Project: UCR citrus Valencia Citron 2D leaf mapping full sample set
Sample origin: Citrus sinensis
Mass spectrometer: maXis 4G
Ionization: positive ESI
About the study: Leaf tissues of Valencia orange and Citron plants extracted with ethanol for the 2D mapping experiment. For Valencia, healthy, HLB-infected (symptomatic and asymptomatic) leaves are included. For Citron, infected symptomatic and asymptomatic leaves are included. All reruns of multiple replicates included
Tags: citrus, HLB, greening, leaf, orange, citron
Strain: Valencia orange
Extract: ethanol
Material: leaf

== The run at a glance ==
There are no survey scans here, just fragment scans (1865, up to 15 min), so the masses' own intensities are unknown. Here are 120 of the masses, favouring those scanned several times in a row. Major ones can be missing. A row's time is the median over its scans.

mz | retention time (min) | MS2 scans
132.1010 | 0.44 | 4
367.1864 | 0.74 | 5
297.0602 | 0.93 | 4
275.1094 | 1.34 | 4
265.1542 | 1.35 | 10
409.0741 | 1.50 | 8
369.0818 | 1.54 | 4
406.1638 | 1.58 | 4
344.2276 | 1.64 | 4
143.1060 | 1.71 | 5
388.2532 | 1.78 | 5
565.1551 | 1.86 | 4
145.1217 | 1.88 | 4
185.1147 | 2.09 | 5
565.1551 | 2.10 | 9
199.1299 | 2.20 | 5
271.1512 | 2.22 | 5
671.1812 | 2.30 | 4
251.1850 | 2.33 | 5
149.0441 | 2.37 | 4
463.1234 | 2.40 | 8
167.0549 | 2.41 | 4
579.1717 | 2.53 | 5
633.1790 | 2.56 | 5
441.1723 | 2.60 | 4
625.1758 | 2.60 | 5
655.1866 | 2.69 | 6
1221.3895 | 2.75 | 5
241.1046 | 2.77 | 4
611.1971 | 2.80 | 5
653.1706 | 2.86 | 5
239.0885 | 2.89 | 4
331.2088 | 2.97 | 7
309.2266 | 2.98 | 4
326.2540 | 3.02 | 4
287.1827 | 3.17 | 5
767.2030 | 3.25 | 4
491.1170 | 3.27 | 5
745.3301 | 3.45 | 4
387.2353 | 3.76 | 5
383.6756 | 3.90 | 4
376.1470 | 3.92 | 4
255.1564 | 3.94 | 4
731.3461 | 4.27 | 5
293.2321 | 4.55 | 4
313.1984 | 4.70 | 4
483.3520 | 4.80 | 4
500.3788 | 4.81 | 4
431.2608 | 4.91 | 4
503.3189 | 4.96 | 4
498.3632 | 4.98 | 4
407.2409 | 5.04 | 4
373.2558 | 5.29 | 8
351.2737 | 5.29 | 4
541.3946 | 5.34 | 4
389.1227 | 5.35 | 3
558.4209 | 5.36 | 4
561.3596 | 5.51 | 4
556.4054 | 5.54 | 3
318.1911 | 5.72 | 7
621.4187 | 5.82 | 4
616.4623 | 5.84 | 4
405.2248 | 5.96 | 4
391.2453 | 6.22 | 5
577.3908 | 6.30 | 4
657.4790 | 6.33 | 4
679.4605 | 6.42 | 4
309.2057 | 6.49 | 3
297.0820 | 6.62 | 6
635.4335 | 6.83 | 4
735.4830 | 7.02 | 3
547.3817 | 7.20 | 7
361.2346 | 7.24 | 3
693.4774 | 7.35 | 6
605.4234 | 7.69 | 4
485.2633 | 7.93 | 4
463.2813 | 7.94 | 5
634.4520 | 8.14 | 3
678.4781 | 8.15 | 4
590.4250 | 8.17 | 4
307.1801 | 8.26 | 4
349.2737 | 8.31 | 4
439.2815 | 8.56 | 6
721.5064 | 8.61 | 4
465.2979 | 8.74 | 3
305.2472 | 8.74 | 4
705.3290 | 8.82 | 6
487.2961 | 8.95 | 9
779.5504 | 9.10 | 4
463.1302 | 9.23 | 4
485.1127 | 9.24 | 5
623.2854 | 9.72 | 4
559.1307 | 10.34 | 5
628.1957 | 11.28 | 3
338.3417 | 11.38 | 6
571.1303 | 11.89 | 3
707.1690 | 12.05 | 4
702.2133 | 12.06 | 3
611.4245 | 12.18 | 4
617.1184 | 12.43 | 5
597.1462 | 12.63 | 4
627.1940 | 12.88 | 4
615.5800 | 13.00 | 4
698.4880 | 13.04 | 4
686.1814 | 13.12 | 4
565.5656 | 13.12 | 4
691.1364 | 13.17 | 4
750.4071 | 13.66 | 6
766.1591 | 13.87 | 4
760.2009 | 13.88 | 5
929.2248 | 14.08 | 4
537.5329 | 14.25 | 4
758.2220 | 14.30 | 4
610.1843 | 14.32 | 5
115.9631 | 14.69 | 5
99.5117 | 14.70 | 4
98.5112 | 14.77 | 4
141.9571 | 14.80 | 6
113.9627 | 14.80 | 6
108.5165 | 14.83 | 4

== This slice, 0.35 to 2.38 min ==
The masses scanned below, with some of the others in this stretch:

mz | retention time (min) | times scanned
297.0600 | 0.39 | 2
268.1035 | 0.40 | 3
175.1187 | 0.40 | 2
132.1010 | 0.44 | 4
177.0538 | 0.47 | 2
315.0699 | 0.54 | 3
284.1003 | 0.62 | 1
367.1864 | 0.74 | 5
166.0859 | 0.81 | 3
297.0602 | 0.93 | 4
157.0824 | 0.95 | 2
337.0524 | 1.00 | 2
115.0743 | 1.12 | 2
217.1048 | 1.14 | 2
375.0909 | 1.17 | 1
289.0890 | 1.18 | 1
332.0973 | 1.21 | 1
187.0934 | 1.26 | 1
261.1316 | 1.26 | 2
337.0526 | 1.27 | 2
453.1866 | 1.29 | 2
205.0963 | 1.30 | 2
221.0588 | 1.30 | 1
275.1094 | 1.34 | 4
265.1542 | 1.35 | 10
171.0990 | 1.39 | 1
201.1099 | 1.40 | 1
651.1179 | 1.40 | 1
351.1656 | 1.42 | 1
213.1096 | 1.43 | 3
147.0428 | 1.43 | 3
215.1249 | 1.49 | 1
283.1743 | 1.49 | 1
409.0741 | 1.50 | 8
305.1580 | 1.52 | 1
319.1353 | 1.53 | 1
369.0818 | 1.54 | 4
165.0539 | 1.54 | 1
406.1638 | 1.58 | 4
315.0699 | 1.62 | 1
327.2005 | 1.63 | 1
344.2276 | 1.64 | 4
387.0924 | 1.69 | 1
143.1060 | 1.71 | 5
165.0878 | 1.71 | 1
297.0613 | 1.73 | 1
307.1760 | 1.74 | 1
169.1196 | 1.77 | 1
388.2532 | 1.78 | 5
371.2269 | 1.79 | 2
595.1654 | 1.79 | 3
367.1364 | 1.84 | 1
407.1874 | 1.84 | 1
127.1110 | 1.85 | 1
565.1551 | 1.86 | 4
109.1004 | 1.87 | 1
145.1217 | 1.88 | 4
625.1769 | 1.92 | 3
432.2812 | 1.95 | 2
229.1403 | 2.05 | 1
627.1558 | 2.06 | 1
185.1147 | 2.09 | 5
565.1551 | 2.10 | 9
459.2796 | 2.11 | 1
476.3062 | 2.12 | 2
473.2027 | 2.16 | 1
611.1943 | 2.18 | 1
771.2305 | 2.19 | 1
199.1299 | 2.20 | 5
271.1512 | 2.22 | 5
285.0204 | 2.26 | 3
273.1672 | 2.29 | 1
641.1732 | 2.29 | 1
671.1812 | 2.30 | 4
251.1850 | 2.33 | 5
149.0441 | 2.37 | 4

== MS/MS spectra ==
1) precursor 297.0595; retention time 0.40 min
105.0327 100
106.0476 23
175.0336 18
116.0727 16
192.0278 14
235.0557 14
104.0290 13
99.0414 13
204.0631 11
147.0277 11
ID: Candidate ion formulas, none certain: C10H13F3N2O3P+, score 0.08. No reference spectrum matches.

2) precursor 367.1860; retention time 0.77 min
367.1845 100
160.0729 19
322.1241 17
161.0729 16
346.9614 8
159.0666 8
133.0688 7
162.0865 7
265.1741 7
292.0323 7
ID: Ion formula C18H27N2O6+; adduct and structure open. A better scan would help confirm this.

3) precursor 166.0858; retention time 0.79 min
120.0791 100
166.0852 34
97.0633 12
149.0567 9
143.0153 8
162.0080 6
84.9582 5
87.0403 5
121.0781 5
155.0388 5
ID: [M+H]+ of C9H11NO2, probably Phenylalanine, NC(Cc1ccccc1)C(=O)O. A better scan would help confirm this. (p = 0.75).
Structure candidates for C9H11NO2 [M+H]+, most likely first:
  0.75 Phenylalanine, NC(Cc1ccccc1)C(=O)O
  0.25 not listed
Assigned peaks:
  m/z 97.0633 C6H9O+ (C3H3NO lost)
  m/z 120.0791 C8H10N+ phenylalanine immonium
  m/z 166.0852 precursor

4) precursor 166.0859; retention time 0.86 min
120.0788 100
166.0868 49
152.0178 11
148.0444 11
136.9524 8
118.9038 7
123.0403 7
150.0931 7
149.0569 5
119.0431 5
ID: Ion formula C9H12NO2+; adduct and structure open. A better scan would help confirm this.

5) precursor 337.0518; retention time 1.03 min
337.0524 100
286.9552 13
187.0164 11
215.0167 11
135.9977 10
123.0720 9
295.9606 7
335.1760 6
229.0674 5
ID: Best ion formula, uncertain: C16H15Cl2N2O2+. A better scan would help confirm this.

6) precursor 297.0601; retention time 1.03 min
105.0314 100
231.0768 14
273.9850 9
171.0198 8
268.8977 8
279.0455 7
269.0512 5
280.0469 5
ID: Best ion formula, uncertain: C13H13O8+. A better scan would help confirm this. Some main peaks are unassigned, so the spectrum may be mixed.

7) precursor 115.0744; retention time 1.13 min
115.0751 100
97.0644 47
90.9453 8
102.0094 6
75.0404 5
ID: Best ion formula, uncertain: C6H11O2+. (p = 0.54).
Structure candidates for C6H10O2 [M+H]+, most likely first:
  0.11 Gamma-Caprolactone, CCC1CCC(=O)O1
  0.89 not listed
Assigned peaks:
  m/z 97.0644 C6H9O+ (H2O lost)
  m/z 115.0751 precursor

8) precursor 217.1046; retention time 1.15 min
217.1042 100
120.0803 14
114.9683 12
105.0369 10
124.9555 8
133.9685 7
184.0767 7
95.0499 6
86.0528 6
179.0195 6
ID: By mass alone: 120.0803 C8H10N+. Often a marker: 120.0803 (phenylalanine immonium); isomers are possible. No confident formula. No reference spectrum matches.

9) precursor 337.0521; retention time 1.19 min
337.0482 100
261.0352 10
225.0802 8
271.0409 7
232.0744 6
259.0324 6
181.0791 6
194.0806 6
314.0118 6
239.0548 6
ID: Best ion formula, uncertain: C16H15Cl2N2O2+. A better scan would help confirm this.

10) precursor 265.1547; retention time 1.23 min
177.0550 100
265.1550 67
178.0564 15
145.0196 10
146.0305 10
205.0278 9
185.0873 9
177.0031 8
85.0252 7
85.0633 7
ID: Ion C14H21N2O3+, likely [M+H]+ of C14H20N2O3; structure open. (p = 0.89).
Structure candidates for C14H20N2O3 [M+H]+, most likely first:
  0.13 Feruloylputrescine, COc1cc(C=CC(=O)NCCCCN)ccc1O
  0.87 not listed
Assigned peaks:
  m/z 85.0633 C5H9O+
  m/z 177.0550 C10H9O3+ (C4H12N2 lost)
  m/z 265.1550 precursor

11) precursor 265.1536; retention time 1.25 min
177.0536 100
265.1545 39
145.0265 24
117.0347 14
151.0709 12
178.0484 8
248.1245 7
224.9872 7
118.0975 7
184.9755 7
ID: [M+H]+ of C14H20N2O3, probably Feruloylputrescine, COc1cc(C=CC(=O)NCCCCN)ccc1O. (p = 0.77).
Structure candidates for C14H20N2O3 [M+H]+, most likely first:
  0.77 Feruloylputrescine, COc1cc(C=CC(=O)NCCCCN)ccc1O
  0.05 COc1ccc(C=CC(=O)NCCCCN)cc1O
  0.18 not listed
Assigned peaks:
  m/z 177.0536 C10H9O3+ feruloyl acylium
  m/z 178.0484 C9H8NO3+ (C5H13N lost)
  m/z 265.1545 precursor

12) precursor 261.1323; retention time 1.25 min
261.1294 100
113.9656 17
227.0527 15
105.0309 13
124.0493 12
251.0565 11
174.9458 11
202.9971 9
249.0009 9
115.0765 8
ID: Best ion formula, uncertain: C10H22NaO6+. Another ion of the same compound would help confirm this.

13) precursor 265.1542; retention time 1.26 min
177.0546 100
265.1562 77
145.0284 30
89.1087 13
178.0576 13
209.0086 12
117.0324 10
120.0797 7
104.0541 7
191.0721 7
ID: [M+H]+ of C14H20N2O3, probably Feruloylputrescine, COc1cc(C=CC(=O)NCCCCN)ccc1O. (p = 0.74). Likely class: Cinnamic acids and derivatives. A better scan would help confirm this.
Structure candidates for C14H20N2O3 [M+H]+, most likely first:
  0.74 Feruloylputrescine, COc1cc(C=CC(=O)NCCCCN)ccc1O
  0.26 not listed
Assigned peaks:
  m/z 117.0324 C8H5O+
  m/z 120.0797 C8H10N+
  m/z 145.0284 C9H5O2+
  m/z 177.0546 C10H9O3+ feruloyl acylium
  m/z 265.1562 precursor

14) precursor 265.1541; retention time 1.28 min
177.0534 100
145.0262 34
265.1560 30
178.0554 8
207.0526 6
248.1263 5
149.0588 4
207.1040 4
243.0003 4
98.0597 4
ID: Tentatively Feruloylputrescine, COc1cc(C=CC(=O)NCCCCN)ccc1O or a related isomer (C14H20N2O3, [M+H]+). A better scan would help confirm this. (p = 0.69).
Structure candidates for C14H20N2O3 [M+H]+, most likely first:
  0.39 Feruloylputrescine, COc1cc(C=CC(=O)NCCCCN)ccc1O
  0.22 COc1ccc(C=CC(=O)NCCCCN)cc1O
  0.39 not listed
Assigned peaks:
  m/z 149.0588 C9H9O2+
  m/z 177.0534 C10H9O3+ (C4H12N2 lost)
  m/z 248.1263 C14H18NO3+ (NH3 lost)
  m/z 265.1560 precursor

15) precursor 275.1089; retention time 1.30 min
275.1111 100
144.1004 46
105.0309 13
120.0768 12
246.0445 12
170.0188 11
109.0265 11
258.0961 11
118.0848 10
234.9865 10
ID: By mass alone: 118.0848 C5H12NO2+. No confident formula. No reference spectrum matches.

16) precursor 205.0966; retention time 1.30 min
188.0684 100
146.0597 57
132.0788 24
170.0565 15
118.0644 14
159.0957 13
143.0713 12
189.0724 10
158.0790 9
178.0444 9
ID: Ion formula C11H13N2O2+; adduct and structure open. A better scan would help confirm this.

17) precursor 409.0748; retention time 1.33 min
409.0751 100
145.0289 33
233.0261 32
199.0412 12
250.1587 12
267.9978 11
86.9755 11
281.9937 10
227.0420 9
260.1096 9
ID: Ion formula C16H18NaO11+; adduct and structure open. A better scan would help confirm this.

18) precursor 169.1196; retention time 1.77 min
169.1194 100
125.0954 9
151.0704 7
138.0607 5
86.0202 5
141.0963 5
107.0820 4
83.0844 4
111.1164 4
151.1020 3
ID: By mass alone: 83.0844 C6H11+. No confident formula. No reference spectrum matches.

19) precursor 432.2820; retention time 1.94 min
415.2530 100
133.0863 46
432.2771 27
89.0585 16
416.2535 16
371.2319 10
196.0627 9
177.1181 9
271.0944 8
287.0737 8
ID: Best ion formula, uncertain: C18H42NO10+. This spectrum alone may not be enough to confirm it. (p = 0.65).
Structure candidates for C18H38O10 [M+NH4]+, most likely first:
  0.41 Nonaethylene glycol, OCCOCCOCCOCCOCCOCCOCCOCCOCCO
  0.59 not listed
Assigned peaks:
  m/z 89.0585 C4H9O2+
  m/z 133.0863 C6H13O3+
  m/z 415.2530 C18H39O10+ (NH3 lost)
  m/z 432.2771 precursor

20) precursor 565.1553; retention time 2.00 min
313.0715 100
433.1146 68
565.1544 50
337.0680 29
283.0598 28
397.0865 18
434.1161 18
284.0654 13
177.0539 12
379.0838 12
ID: Ion C26H29O14+, likely [M+H]+ of C26H28O14; structure open. (p = 0.95).
Structure candidates for C26H28O14 [M+H]+, most likely first:
  0.10 Isovitexin 2''-O-arabinoside, O=c1cc(-c2ccc(O)cc2)oc2cc(O)c(C3OC(CO)C(O)C(O)C3OC3OCC(O)C(O)C3O)c(O)c12
  0.06 O=c1cc(-c2ccc(O)cc2)oc2c(C3OC(CO)C(O)C(O)C3OC3OCC(O)C(O)C3O)c(O)cc(O)c12
  0.04 O=c1cc(-c2ccc(O)cc2)oc2c(C3OC(CO)C(O)C(O)C3OC3OC(CO)C(O)C3O)c(O)cc(O)c12
  0.80 not listed
Assigned peaks:
  m/z 177.0539 C10H9O3+
  m/z 283.0598 C16H11O5+
  m/z 313.0715 C17H13O6+
  m/z 337.0680 C19H13O6+
  m/z 379.0838 C14H19O12+
  m/z 433.1146 C21H21O10+
  m/z 565.1544 precursor

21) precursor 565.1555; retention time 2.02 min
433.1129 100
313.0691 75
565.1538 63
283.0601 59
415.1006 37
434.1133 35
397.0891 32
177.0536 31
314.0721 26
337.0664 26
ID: Ion C26H29O14+, likely [M+H]+ of C26H28O14; structure open. (p = 0.97). Likely class: Flavonoids.
Structure candidates for C26H28O14 [M+H]+, most likely first:
  0.10 Isovitexin 2''-O-arabinoside, O=c1cc(-c2ccc(O)cc2)oc2cc(O)c(C3OC(CO)C(O)C(O)C3OC3OCC(O)C(O)C3O)c(O)c12
  0.06 O=c1cc(-c2ccc(O)cc2)oc2c(C3OC(CO)C(O)C(O)C3OC3OCC(O)C(O)C3O)c(O)cc(O)c12
  0.04 O=c1cc(-c2ccc(O)cc2)oc2c(C3OC(CO)C(O)C(O)C3OC3OC(CO)C(O)C3O)c(O)cc(O)c12
  0.80 not listed
Assigned peaks:
  m/z 177.0536 C10H9O3+
  m/z 283.0601 C16H11O5+
  m/z 313.0691 C17H13O6+
  m/z 397.0891 C21H17O8+
  m/z 415.1006 C21H19O9+
  m/z 433.1129 C21H21O10+
  m/z 565.1538 precursor

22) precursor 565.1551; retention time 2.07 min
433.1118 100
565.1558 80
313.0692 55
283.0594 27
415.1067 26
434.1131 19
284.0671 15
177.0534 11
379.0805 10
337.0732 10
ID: Ion C26H29O14+, likely [M+H]+ of C26H28O14; structure open. (p = 0.98). Likely class: Flavonoids.
Structure candidates for C26H28O14 [M+H]+, most likely first:
  0.10 Isovitexin 2''-O-arabinoside, O=c1cc(-c2ccc(O)cc2)oc2cc(O)c(C3OC(CO)C(O)C(O)C3OC3OCC(O)C(O)C3O)c(O)c12
  0.06 O=c1cc(-c2ccc(O)cc2)oc2c(C3OC(CO)C(O)C(O)C3OC3OCC(O)C(O)C3O)c(O)cc(O)c12
  0.04 O=c1cc(-c2ccc(O)cc2)oc2c(C3OC(CO)C(O)C(O)C3OC3OC(CO)C(O)C3O)c(O)cc(O)c12
  0.80 not listed
Assigned peaks:
  m/z 177.0534 C10H9O3+
  m/z 283.0594 C16H11O5+
  m/z 313.0692 C17H13O6+
  m/z 337.0732 C12H17O11+
  m/z 415.1067 C14H23O14+
  m/z 433.1118 C21H21O10+
  m/z 565.1558 precursor

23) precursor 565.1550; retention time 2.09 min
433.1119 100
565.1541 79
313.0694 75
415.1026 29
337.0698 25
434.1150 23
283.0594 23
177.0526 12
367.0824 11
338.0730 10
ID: Ion C26H29O14+, likely [M+H]+ of C26H28O14; structure open. (p = 0.98). Likely class: Flavonoids.
Structure candidates for C26H28O14 [M+H]+, most likely first:
  0.10 Isovitexin 2''-O-arabinoside, O=c1cc(-c2ccc(O)cc2)oc2cc(O)c(C3OC(CO)C(O)C(O)C3OC3OCC(O)C(O)C3O)c(O)c12
  0.06 O=c1cc(-c2ccc(O)cc2)oc2c(C3OC(CO)C(O)C(O)C3OC3OCC(O)C(O)C3O)c(O)cc(O)c12
  0.04 O=c1cc(-c2ccc(O)cc2)oc2c(C3OC(CO)C(O)C(O)C3OC3OC(CO)C(O)C3O)c(O)cc(O)c12
  0.80 not listed
Assigned peaks:
  m/z 177.0526 C10H9O3+
  m/z 283.0594 C16H11O5+
  m/z 313.0694 C17H13O6+
  m/z 337.0698 C19H13O6+
  m/z 367.0824 C20H15O7+
  m/z 415.1026 C21H19O9+
  m/z 433.1119 C21H21O10+
  m/z 565.1541 precursor

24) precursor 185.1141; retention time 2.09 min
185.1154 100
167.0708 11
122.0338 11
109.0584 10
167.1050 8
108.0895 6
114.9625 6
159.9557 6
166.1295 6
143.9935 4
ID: Best ion formula, uncertain: C8H18NaO3+. Another ion of the same compound would help confirm this.

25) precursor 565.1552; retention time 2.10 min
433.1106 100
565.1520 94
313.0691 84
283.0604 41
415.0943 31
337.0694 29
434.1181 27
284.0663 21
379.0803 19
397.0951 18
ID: Ion C26H29O14+, likely [M+H]+ of C26H28O14; structure open. (p = 0.95).
Structure candidates for C26H28O14 [M+H]+, most likely first:
  0.10 Isovitexin 2''-O-arabinoside, O=c1cc(-c2ccc(O)cc2)oc2cc(O)c(C3OC(CO)C(O)C(O)C3OC3OCC(O)C(O)C3O)c(O)c12
  0.06 O=c1cc(-c2ccc(O)cc2)oc2c(C3OC(CO)C(O)C(O)C3OC3OCC(O)C(O)C3O)c(O)cc(O)c12
  0.04 O=c1cc(-c2ccc(O)cc2)oc2c(C3OC(CO)C(O)C(O)C3OC3OC(CO)C(O)C3O)c(O)cc(O)c12
  0.80 not listed
Assigned peaks:
  m/z 283.0604 C16H11O5+
  m/z 313.0691 C17H13O6+
  m/z 337.0694 C19H13O6+
  m/z 397.0951 C14H21O13+
  m/z 433.1106 C21H21O10+
  m/z 565.1520 precursor

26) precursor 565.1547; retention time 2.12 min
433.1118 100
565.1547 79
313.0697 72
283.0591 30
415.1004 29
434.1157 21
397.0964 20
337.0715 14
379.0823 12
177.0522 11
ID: Ion C26H29O14+, likely [M+H]+ of C26H28O14; structure open. (p = 0.98). Likely class: Flavonoids.
Structure candidates for C26H28O14 [M+H]+, most likely first:
  0.10 Isovitexin 2''-O-arabinoside, O=c1cc(-c2ccc(O)cc2)oc2cc(O)c(C3OC(CO)C(O)C(O)C3OC3OCC(O)C(O)C3O)c(O)c12
  0.06 O=c1cc(-c2ccc(O)cc2)oc2c(C3OC(CO)C(O)C(O)C3OC3OCC(O)C(O)C3O)c(O)cc(O)c12
  0.04 O=c1cc(-c2ccc(O)cc2)oc2c(C3OC(CO)C(O)C(O)C3OC3OC(CO)C(O)C3O)c(O)cc(O)c12
  0.80 not listed
Assigned peaks:
  m/z 283.0591 C16H11O5+
  m/z 313.0697 C17H13O6+
  m/z 337.0715 C19H13O6+
  m/z 397.0964 C14H21O13+
  m/z 415.1004 C21H19O9+
  m/z 433.1118 C21H21O10+
  m/z 565.1547 precursor

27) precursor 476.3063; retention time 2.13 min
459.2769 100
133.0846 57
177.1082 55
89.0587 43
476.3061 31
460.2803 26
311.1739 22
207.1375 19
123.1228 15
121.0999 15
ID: [M+NH4]+ of C20H42O11, probably decaethylene glycol, OCCOCCOCCOCCOCCOCCOCCOCCOCCOCCO. (p = 0.83). Likely class: Organooxygen compounds.
Structure candidates for C20H42O11 [M+NH4]+, most likely first:
  0.83 decaethylene glycol, OCCOCCOCCOCCOCCOCCOCCOCCOCCOCCO
  0.04 COC(COCCOCCOCCOCCOCCOCCOCCOCCO)OC
  0.13 not listed
Assigned peaks:
  m/z 89.0587 C4H9O2+
  m/z 121.0999 C9H13+
  m/z 133.0846 C6H13O3+
  m/z 207.1375 C13H19O2+
  m/z 459.2769 C20H43O11+ (NH3 lost)
  m/z 476.3061 precursor

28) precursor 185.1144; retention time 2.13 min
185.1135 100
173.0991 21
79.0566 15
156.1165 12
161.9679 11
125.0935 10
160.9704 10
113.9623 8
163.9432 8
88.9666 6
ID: Best ion formula, uncertain: C8H18NaO3+. Another ion of the same compound would help confirm this.

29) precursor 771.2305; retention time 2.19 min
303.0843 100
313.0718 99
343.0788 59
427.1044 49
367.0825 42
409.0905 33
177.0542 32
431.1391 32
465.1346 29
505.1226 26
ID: Best ion formula, uncertain: C34H43O20+. (p = 0.72).
Assigned peaks:
  m/z 177.0542 C10H9O3+
  m/z 303.0843 C16H15O6+
  m/z 313.0718 C17H13O6+
  m/z 343.0788 C18H15O7+
  m/z 367.0825 C20H15O7+
  m/z 409.0905 C22H17O8+
  m/z 431.1391 C15H27O14+
  m/z 465.1346 C22H25O11+
  m/z 505.1226 C13H29O20+

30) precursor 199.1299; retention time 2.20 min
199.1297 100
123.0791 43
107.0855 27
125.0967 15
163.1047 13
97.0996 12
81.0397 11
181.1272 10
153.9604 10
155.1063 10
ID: By mass alone: 97.0996 C7H13+. No confident formula. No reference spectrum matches.

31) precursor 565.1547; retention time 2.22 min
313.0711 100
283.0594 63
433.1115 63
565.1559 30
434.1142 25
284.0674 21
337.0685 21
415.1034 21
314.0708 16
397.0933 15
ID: Ion C26H29O14+, likely [M+H]+ of C26H28O14; structure open. (p = 0.98). Likely class: Flavonoids.
Structure candidates for C26H28O14 [M+H]+, most likely first:
  0.10 Isovitexin 2''-O-arabinoside, O=c1cc(-c2ccc(O)cc2)oc2cc(O)c(C3OC(CO)C(O)C(O)C3OC3OCC(O)C(O)C3O)c(O)c12
  0.06 O=c1cc(-c2ccc(O)cc2)oc2c(C3OC(CO)C(O)C(O)C3OC3OCC(O)C(O)C3O)c(O)cc(O)c12
  0.04 O=c1cc(-c2ccc(O)cc2)oc2c(C3OC(CO)C(O)C(O)C3OC3OC(CO)C(O)C3O)c(O)cc(O)c12
  0.80 not listed
Assigned peaks:
  m/z 283.0594 C16H11O5+
  m/z 313.0711 C17H13O6+
  m/z 337.0685 C19H13O6+
  m/z 415.1034 C21H19O9+
  m/z 433.1115 C21H21O10+
  m/z 565.1559 precursor

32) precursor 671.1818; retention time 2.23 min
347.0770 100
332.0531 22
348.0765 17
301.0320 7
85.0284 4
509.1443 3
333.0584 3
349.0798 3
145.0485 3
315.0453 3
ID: Ion C29H35O18+, likely [M+H]+ of C29H34O18; structure open. (p = 0.97). Likely class: Flavonoids.
Structure candidates for C29H34O18 [M+H]+, most likely first:
  0.08 COc1cc(-c2oc3cc(O)c(OC)c(O)c3c(=O)c2OC2OC(COC3OC(CO)C(O)C(O)C3O)C(O)C(O)C2O)ccc1O
  0.03 Limocitrin 3-O-sophoroside, COc1cc(-c2oc3c(OC)c(O)cc(O)c3c(=O)c2OC2OC(CO)C(O)C(O)C2OC2OC(CO)C(O)C(O)C2O)ccc1O
  0.03 COc1cc(-c2oc3c(OC)c(O)cc(O)c3c(=O)c2OC2OC(COC3OC(CO)C(O)C(O)C3O)C(O)C(O)C2O)ccc1O (in silico)
  0.86 not listed
Assigned peaks:
  m/z 301.0320 C15H9O7+
  m/z 347.0770 C17H15O8+

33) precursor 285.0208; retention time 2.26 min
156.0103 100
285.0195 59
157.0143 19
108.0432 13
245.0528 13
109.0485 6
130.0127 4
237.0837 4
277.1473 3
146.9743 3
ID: [M+H]+ of C10H9ClN4O2S; best candidate, uncertain: Sulfaclozine, Nc1ccc(S(=O)(=O)Nc2cncc(Cl)n2)cc1. (p = 0.52). Likely class: Benzene and substituted derivatives. A better scan would help confirm this.
Structure candidates for C10H9ClN4O2S [M+H]+, most likely first:
  0.52 Sulfaclozine, Nc1ccc(S(=O)(=O)Nc2cncc(Cl)n2)cc1
  0.33 Sulfachloropyridazine, Nc1ccc(S(=O)(=O)Nc2ccc(Cl)nn2)cc1
  0.15 not listed
Assigned peaks:
  m/z 108.0432 C6H6NO+
  m/z 156.0103 C6H6NO2S+
  m/z 285.0195 precursor

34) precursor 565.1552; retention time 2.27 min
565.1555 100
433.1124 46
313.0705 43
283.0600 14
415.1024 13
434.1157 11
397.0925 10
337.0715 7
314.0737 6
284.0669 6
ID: Ion C26H29O14+, likely [M+H]+ of C26H28O14; structure open. (p = 1.00). Likely class: Flavonoids.
Structure candidates for C26H28O14 [M+H]+, most likely first:
  0.10 Isovitexin 2''-O-arabinoside, O=c1cc(-c2ccc(O)cc2)oc2cc(O)c(C3OC(CO)C(O)C(O)C3OC3OCC(O)C(O)C3O)c(O)c12
  0.06 O=c1cc(-c2ccc(O)cc2)oc2c(C3OC(CO)C(O)C(O)C3OC3OCC(O)C(O)C3O)c(O)cc(O)c12
  0.04 O=c1cc(-c2ccc(O)cc2)oc2c(C3OC(CO)C(O)C(O)C3OC3OC(CO)C(O)C3O)c(O)cc(O)c12
  0.80 not listed
Assigned peaks:
  m/z 283.0600 C16H11O5+
  m/z 313.0705 C17H13O6+
  m/z 337.0715 C19H13O6+
  m/z 397.0925 C21H17O8+
  m/z 415.1024 C21H19O9+
  m/z 433.1124 C21H21O10+
  m/z 565.1555 precursor

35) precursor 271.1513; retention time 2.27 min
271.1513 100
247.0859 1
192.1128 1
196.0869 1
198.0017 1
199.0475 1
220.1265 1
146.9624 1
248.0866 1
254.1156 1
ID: Best ion formula, uncertain: C12H24NaO5+. Another ion of the same compound would help confirm this.

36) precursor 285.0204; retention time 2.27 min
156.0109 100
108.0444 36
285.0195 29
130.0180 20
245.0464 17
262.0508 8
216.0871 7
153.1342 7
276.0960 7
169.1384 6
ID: [M+H]+ of C10H9ClN4O2S; best candidate, uncertain: Sulfachloropyridazine, Nc1ccc(S(=O)(=O)Nc2ccc(Cl)nn2)cc1. (p = 0.58). Likely class: Benzene and substituted derivatives.
Structure candidates for C10H9ClN4O2S [M+H]+, most likely first:
  0.58 Sulfachloropyridazine, Nc1ccc(S(=O)(=O)Nc2ccc(Cl)nn2)cc1
  0.36 Sulfaclozine, Nc1ccc(S(=O)(=O)Nc2cncc(Cl)n2)cc1
  0.06 not listed
Assigned peaks:
  m/z 108.0444 C6H6NO+
  m/z 156.0109 C6H6NO2S+
  m/z 285.0195 precursor

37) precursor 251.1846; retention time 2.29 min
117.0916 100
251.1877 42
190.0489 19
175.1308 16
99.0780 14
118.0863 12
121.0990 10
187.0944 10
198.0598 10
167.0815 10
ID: Best ion formula, uncertain: C12H27O5+. (p = 0.58).
Assigned peaks:
  m/z 117.0916 C6H13O2+

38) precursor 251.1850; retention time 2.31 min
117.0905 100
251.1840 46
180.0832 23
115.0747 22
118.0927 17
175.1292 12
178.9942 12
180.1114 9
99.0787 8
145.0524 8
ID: Ion C12H27O5+, likely [M+H]+ of C12H26O5; structure open. A better scan would help confirm this. (p = 0.77).
Assigned peaks:
  m/z 115.0747 C6H11O2+
  m/z 117.0905 C6H13O2+
  m/z 251.1840 precursor

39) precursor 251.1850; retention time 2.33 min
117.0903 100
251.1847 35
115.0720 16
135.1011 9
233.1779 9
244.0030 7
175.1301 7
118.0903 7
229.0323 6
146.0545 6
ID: Ion C12H27O5+, likely [M+H]+ of C12H26O5; structure open. A better scan would help confirm this. (p = 0.77).
Assigned peaks:
  m/z 117.0903 C6H13O2+
  m/z 135.1011 C6H15O3+
  m/z 251.1847 precursor

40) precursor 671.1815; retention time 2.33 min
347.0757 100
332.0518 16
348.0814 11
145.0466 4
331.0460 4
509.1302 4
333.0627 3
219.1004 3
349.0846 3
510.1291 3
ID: Ion C29H35O18+, likely [M+H]+ of C29H34O18; structure open. (p = 0.94). Likely class: Flavonoids.
Structure candidates for C29H34O18 [M+H]+, most likely first:
  0.08 COc1cc(-c2oc3cc(O)c(OC)c(O)c3c(=O)c2OC2OC(COC3OC(CO)C(O)C(O)C3O)C(O)C(O)C2O)ccc1O
  0.03 Limocitrin 3-O-sophoroside, COc1cc(-c2oc3c(OC)c(O)cc(O)c3c(=O)c2OC2OC(CO)C(O)C(O)C2OC2OC(CO)C(O)C(O)C2O)ccc1O
  0.03 COc1cc(-c2oc3c(OC)c(O)cc(O)c3c(=O)c2OC2OC(COC3OC(CO)C(O)C(O)C3O)C(O)C(O)C2O)ccc1O (in silico)
  0.86 not listed
Assigned peaks:
  m/z 347.0757 C17H15O8+

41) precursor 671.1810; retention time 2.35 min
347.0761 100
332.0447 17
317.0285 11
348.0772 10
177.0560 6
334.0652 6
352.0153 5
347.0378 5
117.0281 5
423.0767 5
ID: Tentatively COc1cc2oc(-c3ccc(O)c(O)c3)c(OC3OC(CO)C(OC4OC(CO)C(O)C(O)C4O)C(O)C3O)c(=O)c2c(O)c1OC or a related isomer (C29H34O18, [M+H]+). (p = 0.51).
Assigned peaks:
  m/z 317.0285 C15H9O8+
  m/z 347.0378 C16H11O9+
  m/z 347.0761 C17H15O8+
  m/z 423.0767 C15H19O14+

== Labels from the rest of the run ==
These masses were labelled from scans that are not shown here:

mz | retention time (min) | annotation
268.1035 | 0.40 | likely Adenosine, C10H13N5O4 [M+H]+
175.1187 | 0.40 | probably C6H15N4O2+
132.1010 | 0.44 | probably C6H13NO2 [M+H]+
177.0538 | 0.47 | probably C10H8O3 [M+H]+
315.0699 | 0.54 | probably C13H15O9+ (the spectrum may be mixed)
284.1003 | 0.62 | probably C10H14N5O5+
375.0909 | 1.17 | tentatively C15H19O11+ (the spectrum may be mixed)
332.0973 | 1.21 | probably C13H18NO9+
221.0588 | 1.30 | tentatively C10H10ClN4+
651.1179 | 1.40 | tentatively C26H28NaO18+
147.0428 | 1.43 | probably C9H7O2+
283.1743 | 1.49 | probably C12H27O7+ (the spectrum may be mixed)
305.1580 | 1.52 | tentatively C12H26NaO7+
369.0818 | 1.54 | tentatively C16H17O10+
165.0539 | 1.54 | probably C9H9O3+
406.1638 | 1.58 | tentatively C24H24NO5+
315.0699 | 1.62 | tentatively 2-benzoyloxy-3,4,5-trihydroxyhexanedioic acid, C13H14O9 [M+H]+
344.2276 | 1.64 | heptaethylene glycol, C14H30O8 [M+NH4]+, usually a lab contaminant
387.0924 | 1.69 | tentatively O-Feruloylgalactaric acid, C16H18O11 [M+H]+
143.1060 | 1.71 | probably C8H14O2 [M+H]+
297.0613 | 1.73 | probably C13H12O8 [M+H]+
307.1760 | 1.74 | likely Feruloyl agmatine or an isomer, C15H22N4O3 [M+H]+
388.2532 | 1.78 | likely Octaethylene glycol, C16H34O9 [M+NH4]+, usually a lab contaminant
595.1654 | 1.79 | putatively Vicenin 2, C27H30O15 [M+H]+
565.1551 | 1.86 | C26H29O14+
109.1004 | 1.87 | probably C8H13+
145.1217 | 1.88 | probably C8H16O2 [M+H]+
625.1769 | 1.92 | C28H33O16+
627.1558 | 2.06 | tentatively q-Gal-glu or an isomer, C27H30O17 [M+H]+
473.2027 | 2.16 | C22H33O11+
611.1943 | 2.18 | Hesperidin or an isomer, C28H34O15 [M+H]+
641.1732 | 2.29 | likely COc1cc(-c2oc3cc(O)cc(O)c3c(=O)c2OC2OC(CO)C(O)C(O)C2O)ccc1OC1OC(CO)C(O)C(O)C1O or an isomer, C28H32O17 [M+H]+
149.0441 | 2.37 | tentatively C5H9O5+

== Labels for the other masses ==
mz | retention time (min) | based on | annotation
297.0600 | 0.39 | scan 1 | unknown
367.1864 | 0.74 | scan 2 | probably C18H27N2O6+
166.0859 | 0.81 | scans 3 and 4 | likely Phenylalanine, C9H11NO2 [M+H]+
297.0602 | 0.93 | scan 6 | tentatively C13H13O8+ (the spectrum may be mixed)
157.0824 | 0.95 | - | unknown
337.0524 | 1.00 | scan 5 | tentatively C16H15Cl2N2O2+
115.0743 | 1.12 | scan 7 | tentatively C6H11O2+
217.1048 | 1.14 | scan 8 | unknown
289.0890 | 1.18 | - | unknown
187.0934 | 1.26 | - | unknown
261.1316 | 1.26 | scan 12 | tentatively C10H22NaO6+
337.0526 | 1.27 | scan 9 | tentatively C16H15Cl2N2O2+
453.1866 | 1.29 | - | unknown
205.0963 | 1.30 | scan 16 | probably C11H13N2O2+
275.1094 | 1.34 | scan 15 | unknown
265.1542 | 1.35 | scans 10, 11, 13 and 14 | likely Feruloylputrescine, C14H20N2O3 [M+H]+
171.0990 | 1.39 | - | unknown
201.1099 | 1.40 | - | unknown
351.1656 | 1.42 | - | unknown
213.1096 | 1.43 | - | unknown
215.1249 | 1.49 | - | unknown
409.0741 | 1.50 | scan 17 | probably C16H18NaO11+
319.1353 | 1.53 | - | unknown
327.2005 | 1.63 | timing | probably [M+H]+ of the molecule that gives 344.2276 (heptaethylene glycol), usually a lab contaminant
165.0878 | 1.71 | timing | probably [M+Na]+ of the molecule that gives 143.1060 (C8H14O2)
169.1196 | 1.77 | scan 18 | unknown
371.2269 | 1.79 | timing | probably [M+H]+ of the molecule that gives 388.2532 (likely Octaethylene glycol), usually a lab contaminant
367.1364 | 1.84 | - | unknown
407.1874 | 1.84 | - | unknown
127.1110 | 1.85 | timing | probably [M+H-H2O]+ of the molecule that gives 145.1217 (C8H16O2)
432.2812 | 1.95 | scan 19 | tentatively C18H42NO10+
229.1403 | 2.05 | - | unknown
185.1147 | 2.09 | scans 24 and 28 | tentatively C8H18NaO3+
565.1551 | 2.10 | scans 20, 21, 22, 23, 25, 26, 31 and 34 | probably C26H28O14 [M+H]+
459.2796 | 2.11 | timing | probably [M+H]+ of the molecule that gives 476.3062 (likely decaethylene glycol), usually a lab contaminant
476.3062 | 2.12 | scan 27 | likely decaethylene glycol, C20H42O11 [M+NH4]+, usually a lab contaminant
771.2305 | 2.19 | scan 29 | tentatively C34H43O20+
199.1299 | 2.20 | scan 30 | unknown
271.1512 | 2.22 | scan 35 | tentatively C12H24NaO5+
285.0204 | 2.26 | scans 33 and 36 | tentatively Sulfaclozine, C10H9ClN4O2S [M+H]+, often an added standard
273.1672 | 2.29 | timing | probably [M+Na]+ of the molecule that gives 251.1850 (C12H26O5)
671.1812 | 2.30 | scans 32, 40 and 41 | tentatively COc1cc2oc(-c3ccc(O)c(O)c3)c(OC3OC(CO)C(OC4OC(CO)C(O)C(O)C4O)C(O)C3O)c(=O)c2c(O)c1OC or an isomer, C29H34O18 [M+H]+
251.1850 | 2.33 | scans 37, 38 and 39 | probably C12H26O5 [M+H]+

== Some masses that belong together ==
- At 1.64 min, 2 masses probably come from one molecule, heptaethylene glycol (C14H30O8), usually a lab contaminant: 344.2276 [M+NH4]+ and 327.2005 [M+H]+.
- At 1.71 min, 2 masses probably come from one molecule, C8H14O2: 143.1060 [M+H]+ and 165.0878 [M+Na]+.
- At 1.78 min, 2 masses probably come from one molecule, likely Octaethylene glycol (C16H34O9), usually a lab contaminant: 388.2532 [M+NH4]+ and 371.2269 [M+H]+.
- At 1.88 min, 2 masses probably come from one molecule, C8H16O2: 145.1217 [M+H]+ and 127.1110 [M+H-H2O]+.
- At 2.12 min, 2 masses probably come from one molecule, likely decaethylene glycol (C20H42O11), usually a lab contaminant: 476.3062 [M+NH4]+ and 459.2796 [M+H]+.
- At 2.33 min, 2 masses probably come from one molecule, C12H26O5: 251.1850 [M+H]+ and 273.1672 [M+Na]+.